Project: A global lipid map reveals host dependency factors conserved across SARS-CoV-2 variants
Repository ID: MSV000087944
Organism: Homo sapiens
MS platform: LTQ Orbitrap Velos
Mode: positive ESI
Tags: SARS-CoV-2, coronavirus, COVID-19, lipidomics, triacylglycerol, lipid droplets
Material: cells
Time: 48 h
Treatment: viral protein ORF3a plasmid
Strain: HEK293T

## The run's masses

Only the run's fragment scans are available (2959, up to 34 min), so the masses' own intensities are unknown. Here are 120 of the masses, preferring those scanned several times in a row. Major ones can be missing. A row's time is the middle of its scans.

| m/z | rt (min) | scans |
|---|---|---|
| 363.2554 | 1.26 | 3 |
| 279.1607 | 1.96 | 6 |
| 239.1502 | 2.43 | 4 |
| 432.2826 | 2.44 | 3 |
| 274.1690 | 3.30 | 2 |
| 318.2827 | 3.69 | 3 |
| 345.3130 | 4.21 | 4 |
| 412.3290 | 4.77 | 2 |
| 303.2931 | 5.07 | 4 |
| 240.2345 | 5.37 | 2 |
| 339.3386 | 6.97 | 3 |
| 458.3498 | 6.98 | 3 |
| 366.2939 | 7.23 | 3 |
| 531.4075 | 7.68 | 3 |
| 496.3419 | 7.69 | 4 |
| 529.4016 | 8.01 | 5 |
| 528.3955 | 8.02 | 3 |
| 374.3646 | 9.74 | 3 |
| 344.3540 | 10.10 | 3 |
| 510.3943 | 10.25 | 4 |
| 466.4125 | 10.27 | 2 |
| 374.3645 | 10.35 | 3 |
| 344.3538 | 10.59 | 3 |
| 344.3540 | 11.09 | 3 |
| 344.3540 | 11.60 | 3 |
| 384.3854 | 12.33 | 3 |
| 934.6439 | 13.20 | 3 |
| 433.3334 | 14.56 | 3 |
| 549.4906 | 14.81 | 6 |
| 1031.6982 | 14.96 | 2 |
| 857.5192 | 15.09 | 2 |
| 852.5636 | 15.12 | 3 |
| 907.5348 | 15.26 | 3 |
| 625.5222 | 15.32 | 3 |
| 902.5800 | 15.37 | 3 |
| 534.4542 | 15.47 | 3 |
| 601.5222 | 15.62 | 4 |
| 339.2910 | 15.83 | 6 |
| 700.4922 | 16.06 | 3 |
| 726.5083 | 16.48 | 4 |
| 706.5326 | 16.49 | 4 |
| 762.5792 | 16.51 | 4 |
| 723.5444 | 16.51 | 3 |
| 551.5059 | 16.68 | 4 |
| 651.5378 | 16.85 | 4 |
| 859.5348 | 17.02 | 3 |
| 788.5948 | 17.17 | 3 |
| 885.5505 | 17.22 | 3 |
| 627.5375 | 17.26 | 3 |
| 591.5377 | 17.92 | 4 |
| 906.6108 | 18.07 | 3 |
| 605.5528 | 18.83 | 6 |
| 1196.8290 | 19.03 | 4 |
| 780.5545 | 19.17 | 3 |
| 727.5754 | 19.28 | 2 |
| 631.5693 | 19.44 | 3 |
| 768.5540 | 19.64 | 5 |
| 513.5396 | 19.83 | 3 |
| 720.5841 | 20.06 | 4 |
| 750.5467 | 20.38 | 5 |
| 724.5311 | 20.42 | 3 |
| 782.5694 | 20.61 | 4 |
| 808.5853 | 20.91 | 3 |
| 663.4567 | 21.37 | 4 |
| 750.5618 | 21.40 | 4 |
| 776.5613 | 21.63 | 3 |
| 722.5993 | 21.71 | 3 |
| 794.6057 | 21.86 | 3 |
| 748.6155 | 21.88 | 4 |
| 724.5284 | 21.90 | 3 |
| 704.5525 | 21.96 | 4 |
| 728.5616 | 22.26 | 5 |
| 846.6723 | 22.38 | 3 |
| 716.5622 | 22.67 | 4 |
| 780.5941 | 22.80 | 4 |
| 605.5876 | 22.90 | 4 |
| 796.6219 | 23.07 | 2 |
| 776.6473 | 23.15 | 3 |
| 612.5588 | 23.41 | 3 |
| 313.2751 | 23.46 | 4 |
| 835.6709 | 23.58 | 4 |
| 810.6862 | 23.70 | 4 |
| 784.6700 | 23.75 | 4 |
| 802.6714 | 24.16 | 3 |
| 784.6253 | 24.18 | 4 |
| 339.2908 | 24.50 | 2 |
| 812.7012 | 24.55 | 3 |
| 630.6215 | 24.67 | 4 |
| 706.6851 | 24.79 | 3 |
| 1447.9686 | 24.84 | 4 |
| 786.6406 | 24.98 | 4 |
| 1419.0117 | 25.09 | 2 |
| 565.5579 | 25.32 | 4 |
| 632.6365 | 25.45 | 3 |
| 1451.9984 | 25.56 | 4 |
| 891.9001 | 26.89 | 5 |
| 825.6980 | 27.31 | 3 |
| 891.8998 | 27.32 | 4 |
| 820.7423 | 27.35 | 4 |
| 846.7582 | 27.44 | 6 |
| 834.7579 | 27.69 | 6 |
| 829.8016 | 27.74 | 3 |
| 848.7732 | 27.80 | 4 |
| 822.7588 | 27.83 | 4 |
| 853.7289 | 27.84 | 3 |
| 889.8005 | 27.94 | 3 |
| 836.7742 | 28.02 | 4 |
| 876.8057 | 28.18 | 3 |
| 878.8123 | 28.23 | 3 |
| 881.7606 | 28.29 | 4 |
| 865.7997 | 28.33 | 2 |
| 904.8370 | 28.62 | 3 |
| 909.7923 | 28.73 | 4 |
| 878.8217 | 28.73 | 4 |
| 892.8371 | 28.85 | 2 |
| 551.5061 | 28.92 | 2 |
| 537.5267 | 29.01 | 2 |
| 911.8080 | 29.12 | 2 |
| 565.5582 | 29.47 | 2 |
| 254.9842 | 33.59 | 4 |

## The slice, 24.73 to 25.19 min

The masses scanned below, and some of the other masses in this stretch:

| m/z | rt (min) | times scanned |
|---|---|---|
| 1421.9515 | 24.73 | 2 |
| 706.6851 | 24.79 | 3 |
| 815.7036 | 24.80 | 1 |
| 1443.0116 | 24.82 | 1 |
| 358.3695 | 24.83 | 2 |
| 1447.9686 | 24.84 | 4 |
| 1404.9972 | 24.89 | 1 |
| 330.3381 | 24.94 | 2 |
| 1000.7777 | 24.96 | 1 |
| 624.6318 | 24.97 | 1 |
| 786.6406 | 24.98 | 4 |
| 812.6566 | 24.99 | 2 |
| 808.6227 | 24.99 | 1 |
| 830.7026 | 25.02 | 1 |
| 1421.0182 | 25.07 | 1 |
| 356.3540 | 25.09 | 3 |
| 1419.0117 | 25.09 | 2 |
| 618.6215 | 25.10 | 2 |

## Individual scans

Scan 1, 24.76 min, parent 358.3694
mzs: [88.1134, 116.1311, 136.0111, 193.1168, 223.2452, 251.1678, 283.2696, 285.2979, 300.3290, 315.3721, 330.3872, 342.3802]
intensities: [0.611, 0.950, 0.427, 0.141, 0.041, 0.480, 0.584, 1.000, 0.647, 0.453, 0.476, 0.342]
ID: Ion formula C22H48NO2+; adduct and structure open. Much of the strong signal is not assigned to this ion.

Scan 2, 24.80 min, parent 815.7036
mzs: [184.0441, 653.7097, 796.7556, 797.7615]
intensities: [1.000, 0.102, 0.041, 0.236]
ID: Likely the lipid SM 42:1;O2 (C47H95N2O6P, [M+H]+).

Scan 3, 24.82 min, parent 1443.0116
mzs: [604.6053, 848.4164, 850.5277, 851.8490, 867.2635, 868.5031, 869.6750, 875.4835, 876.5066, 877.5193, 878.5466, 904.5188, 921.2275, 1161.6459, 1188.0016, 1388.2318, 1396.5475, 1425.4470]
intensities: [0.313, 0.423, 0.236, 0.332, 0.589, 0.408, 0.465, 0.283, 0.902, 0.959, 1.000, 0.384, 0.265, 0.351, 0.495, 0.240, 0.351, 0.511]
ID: Ion formula probably C79H146NO17P2+. Much of the strong signal is not assigned to this ion.

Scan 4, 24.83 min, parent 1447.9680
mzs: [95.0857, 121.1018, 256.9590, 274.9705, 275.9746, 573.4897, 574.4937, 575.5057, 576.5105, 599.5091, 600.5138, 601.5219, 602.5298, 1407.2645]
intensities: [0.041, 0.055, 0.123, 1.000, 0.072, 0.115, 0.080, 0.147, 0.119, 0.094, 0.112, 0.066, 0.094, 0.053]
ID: Tentatively the lipid CL 70:6 (C79H142O17P2, [M+Na]+). Another ion of the same compound would help confirm this.

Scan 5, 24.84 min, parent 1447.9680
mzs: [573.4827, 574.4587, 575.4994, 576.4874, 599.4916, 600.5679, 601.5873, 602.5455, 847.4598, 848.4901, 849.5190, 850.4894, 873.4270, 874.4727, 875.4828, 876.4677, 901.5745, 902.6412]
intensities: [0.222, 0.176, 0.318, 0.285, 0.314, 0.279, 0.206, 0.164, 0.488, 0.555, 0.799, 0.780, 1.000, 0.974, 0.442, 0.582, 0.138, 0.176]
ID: Ion formula probably C79H142NaO17P2+. Another ion of the same compound would help confirm this. Much of the strong signal is not assigned to this ion.

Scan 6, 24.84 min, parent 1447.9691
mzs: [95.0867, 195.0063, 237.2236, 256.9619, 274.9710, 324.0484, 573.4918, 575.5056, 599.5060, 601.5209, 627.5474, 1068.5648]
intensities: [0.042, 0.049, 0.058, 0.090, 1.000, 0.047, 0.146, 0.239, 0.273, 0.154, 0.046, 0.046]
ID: Tentatively the lipid CL 70:6 (C79H142O17P2, [M+Na]+). Another ion of the same compound would help confirm this.

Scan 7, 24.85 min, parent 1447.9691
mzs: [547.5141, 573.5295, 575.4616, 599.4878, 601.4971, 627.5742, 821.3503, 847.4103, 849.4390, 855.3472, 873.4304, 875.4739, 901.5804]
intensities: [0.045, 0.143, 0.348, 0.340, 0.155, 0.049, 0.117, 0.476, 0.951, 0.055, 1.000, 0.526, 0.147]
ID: Ion formula probably C79H142NaO17P2+. Another ion of the same compound would help confirm this. Much of the strong signal is not assigned to this ion.

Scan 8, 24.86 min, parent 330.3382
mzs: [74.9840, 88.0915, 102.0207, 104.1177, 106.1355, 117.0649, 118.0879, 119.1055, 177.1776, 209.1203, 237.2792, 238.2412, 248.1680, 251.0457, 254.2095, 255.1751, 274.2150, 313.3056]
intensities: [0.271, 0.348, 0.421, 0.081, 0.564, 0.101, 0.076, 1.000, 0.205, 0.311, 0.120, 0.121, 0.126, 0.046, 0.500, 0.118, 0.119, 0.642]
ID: Ion formula probably C20H44NO2+. Much of the strong signal is not assigned to this ion.

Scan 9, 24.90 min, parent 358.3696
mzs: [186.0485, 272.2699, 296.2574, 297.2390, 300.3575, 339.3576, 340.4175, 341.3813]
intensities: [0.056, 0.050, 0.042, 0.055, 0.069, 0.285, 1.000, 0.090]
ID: Ion formula probably C22H48NO2+.

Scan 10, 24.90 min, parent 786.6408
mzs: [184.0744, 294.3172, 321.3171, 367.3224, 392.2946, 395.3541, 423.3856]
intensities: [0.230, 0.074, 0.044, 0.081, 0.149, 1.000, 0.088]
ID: Tentatively the lipid PE O-40:2 (C45H88NO7P, [M+H]+).

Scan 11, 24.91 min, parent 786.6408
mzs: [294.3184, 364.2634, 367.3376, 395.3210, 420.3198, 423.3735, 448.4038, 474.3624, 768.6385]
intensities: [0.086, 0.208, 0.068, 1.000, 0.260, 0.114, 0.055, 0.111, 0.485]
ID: Ion formula probably C45H89NO7P+. This scan alone may not settle the call.

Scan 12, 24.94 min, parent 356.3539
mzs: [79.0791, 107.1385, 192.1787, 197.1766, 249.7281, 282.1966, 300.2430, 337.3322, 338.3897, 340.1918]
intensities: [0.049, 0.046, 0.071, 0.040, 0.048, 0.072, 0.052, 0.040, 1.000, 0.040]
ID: Ion formula probably C22H46NO2+. Much of the strong signal is not assigned to this ion.

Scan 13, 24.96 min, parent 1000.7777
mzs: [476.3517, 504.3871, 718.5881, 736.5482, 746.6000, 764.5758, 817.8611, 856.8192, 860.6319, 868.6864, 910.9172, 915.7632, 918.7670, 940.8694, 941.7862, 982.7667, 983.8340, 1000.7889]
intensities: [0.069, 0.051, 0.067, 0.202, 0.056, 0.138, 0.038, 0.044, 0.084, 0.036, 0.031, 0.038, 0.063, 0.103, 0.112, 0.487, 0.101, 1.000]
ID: Tentatively the lipid PC 52:7 (C60H107NO8P, [M]+). This scan alone may not settle the call.

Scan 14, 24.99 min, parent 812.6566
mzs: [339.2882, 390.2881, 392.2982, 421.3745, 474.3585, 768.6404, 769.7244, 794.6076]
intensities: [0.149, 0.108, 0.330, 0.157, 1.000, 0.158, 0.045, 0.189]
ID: Ion formula probably C47H91NO7P+.

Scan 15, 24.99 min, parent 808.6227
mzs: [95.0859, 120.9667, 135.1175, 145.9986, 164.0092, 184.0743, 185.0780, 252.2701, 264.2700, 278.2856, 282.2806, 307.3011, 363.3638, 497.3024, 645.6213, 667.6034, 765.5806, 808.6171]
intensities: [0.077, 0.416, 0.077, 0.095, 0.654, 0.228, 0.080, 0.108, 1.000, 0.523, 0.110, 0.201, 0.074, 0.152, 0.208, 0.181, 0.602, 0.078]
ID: Elutes with scan 10, and together they fit one molecule, C45H88NO7P, as [M+H]+ there and [M+Na]+ here. Without that clue: Ion formula probably C47H87NO7P+. This scan alone may not settle the call.

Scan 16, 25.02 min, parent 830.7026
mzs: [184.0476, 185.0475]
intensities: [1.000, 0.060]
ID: Ion formula probably C48H97NO7P+. This scan alone may not settle the call. Much of the strong signal is not assigned to this ion.

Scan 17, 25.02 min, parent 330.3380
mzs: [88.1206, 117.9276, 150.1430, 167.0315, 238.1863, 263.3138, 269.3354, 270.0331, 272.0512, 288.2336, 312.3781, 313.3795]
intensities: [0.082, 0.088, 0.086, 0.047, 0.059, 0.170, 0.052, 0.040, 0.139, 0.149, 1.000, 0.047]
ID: Ion formula probably C20H44NO2+. Much of the strong signal is not assigned to this ion.

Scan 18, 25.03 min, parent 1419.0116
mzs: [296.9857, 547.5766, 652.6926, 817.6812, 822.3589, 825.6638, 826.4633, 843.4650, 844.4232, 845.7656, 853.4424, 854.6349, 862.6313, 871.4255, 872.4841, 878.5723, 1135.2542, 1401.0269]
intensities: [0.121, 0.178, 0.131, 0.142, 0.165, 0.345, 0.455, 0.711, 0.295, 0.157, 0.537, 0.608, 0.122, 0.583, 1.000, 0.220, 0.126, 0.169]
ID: Ion formula probably C77H146NO17P2+. Much of the strong signal is not assigned to this ion.

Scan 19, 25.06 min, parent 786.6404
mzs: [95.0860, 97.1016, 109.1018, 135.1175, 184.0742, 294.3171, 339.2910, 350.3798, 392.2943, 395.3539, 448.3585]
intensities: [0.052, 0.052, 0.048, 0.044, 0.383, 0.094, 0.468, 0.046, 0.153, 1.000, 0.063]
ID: Tentatively the lipid PE O-40:2 (C45H88NO7P, [M+H]+).

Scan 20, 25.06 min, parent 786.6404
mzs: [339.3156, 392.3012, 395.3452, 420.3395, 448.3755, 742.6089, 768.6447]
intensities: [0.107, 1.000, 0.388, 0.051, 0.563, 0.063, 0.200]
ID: Ion formula C45H89NO7P+; adduct and structure open. This scan alone may not settle the call.

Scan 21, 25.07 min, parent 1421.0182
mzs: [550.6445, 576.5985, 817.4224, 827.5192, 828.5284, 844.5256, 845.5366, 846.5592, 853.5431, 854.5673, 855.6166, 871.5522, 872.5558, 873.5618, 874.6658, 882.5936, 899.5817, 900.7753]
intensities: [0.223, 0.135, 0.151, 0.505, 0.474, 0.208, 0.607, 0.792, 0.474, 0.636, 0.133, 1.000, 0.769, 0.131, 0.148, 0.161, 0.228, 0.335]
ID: Ion formula probably C77H146NO17P2+. What was isolated is the M+2 isotope of that ion.

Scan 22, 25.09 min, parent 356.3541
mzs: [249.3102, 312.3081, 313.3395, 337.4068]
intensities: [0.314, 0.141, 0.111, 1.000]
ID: Ion formula C22H46NO2+; adduct and structure open. Much of the strong signal is not assigned to this ion.

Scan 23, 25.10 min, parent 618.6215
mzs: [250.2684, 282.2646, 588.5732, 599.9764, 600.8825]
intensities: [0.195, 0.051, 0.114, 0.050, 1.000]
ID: Ion formula probably C41H80NO2+. This scan alone may not settle the call. Much of the strong signal is not assigned to this ion.

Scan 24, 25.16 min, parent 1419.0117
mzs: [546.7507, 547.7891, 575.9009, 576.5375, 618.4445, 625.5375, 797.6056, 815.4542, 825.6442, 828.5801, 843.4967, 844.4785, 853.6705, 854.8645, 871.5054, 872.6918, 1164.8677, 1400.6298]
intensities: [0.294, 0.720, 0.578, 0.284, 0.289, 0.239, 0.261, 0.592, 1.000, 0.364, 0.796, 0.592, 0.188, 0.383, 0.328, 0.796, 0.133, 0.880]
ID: Ion formula probably C77H146NO17P2+. Much of the strong signal is not assigned to this ion.

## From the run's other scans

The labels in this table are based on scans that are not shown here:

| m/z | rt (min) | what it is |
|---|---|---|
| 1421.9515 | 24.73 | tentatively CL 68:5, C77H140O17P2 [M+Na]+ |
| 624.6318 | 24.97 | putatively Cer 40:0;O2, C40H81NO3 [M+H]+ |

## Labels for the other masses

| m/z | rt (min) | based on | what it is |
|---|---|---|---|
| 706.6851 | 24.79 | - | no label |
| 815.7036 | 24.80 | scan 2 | likely SM 42:1;O2, C47H95N2O6P [M+H]+ |
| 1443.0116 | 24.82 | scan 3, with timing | probably [M+NH4]+ of the molecule that gives 1447.9686 (tentatively CL 70:6) |
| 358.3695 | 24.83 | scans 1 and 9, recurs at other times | probably C22H48NO2+ (the spectrum may be mixed) (perhaps background, or a peak's tail) |
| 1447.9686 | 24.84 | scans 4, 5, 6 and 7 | tentatively CL 70:6, C79H142O17P2 [M+Na]+ |
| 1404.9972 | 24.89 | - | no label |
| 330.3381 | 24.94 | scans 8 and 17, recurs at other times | tentatively C20H44NO2+ (the spectrum may be mixed) (perhaps background, or a peak's tail) |
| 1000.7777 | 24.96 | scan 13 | tentatively PC 52:7, C60H107NO8P [M]+ |
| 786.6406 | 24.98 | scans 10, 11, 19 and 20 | tentatively PE O-40:2, C45H88NO7P [M+H]+ |
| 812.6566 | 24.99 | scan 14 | tentatively C47H91NO7P+ |
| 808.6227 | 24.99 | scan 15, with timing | tentatively C47H87NO7P+, though it may just be [M+Na]+ of the molecule that gives 786.6406 (tentatively PE O-40:2) |
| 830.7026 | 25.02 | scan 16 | tentatively C48H97NO7P+ (the spectrum may be mixed) |
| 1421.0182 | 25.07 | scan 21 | perhaps an isotope peak of C77H146NO17P2+ |
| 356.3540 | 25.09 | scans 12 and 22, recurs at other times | tentatively C22H46NO2+ (the spectrum may be mixed) (perhaps background, or a peak's tail) |
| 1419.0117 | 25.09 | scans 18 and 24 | tentatively C77H146NO17P2+ (the spectrum may be mixed) |
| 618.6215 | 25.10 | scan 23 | tentatively C41H80NO2+ (the spectrum may be mixed) |

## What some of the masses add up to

- At 24.84 min, 2 masses probably come from one molecule, tentatively CL 70:6 (C79H142O17P2): 1447.9686 [M+Na]+ and 1443.0116 [M+NH4]+.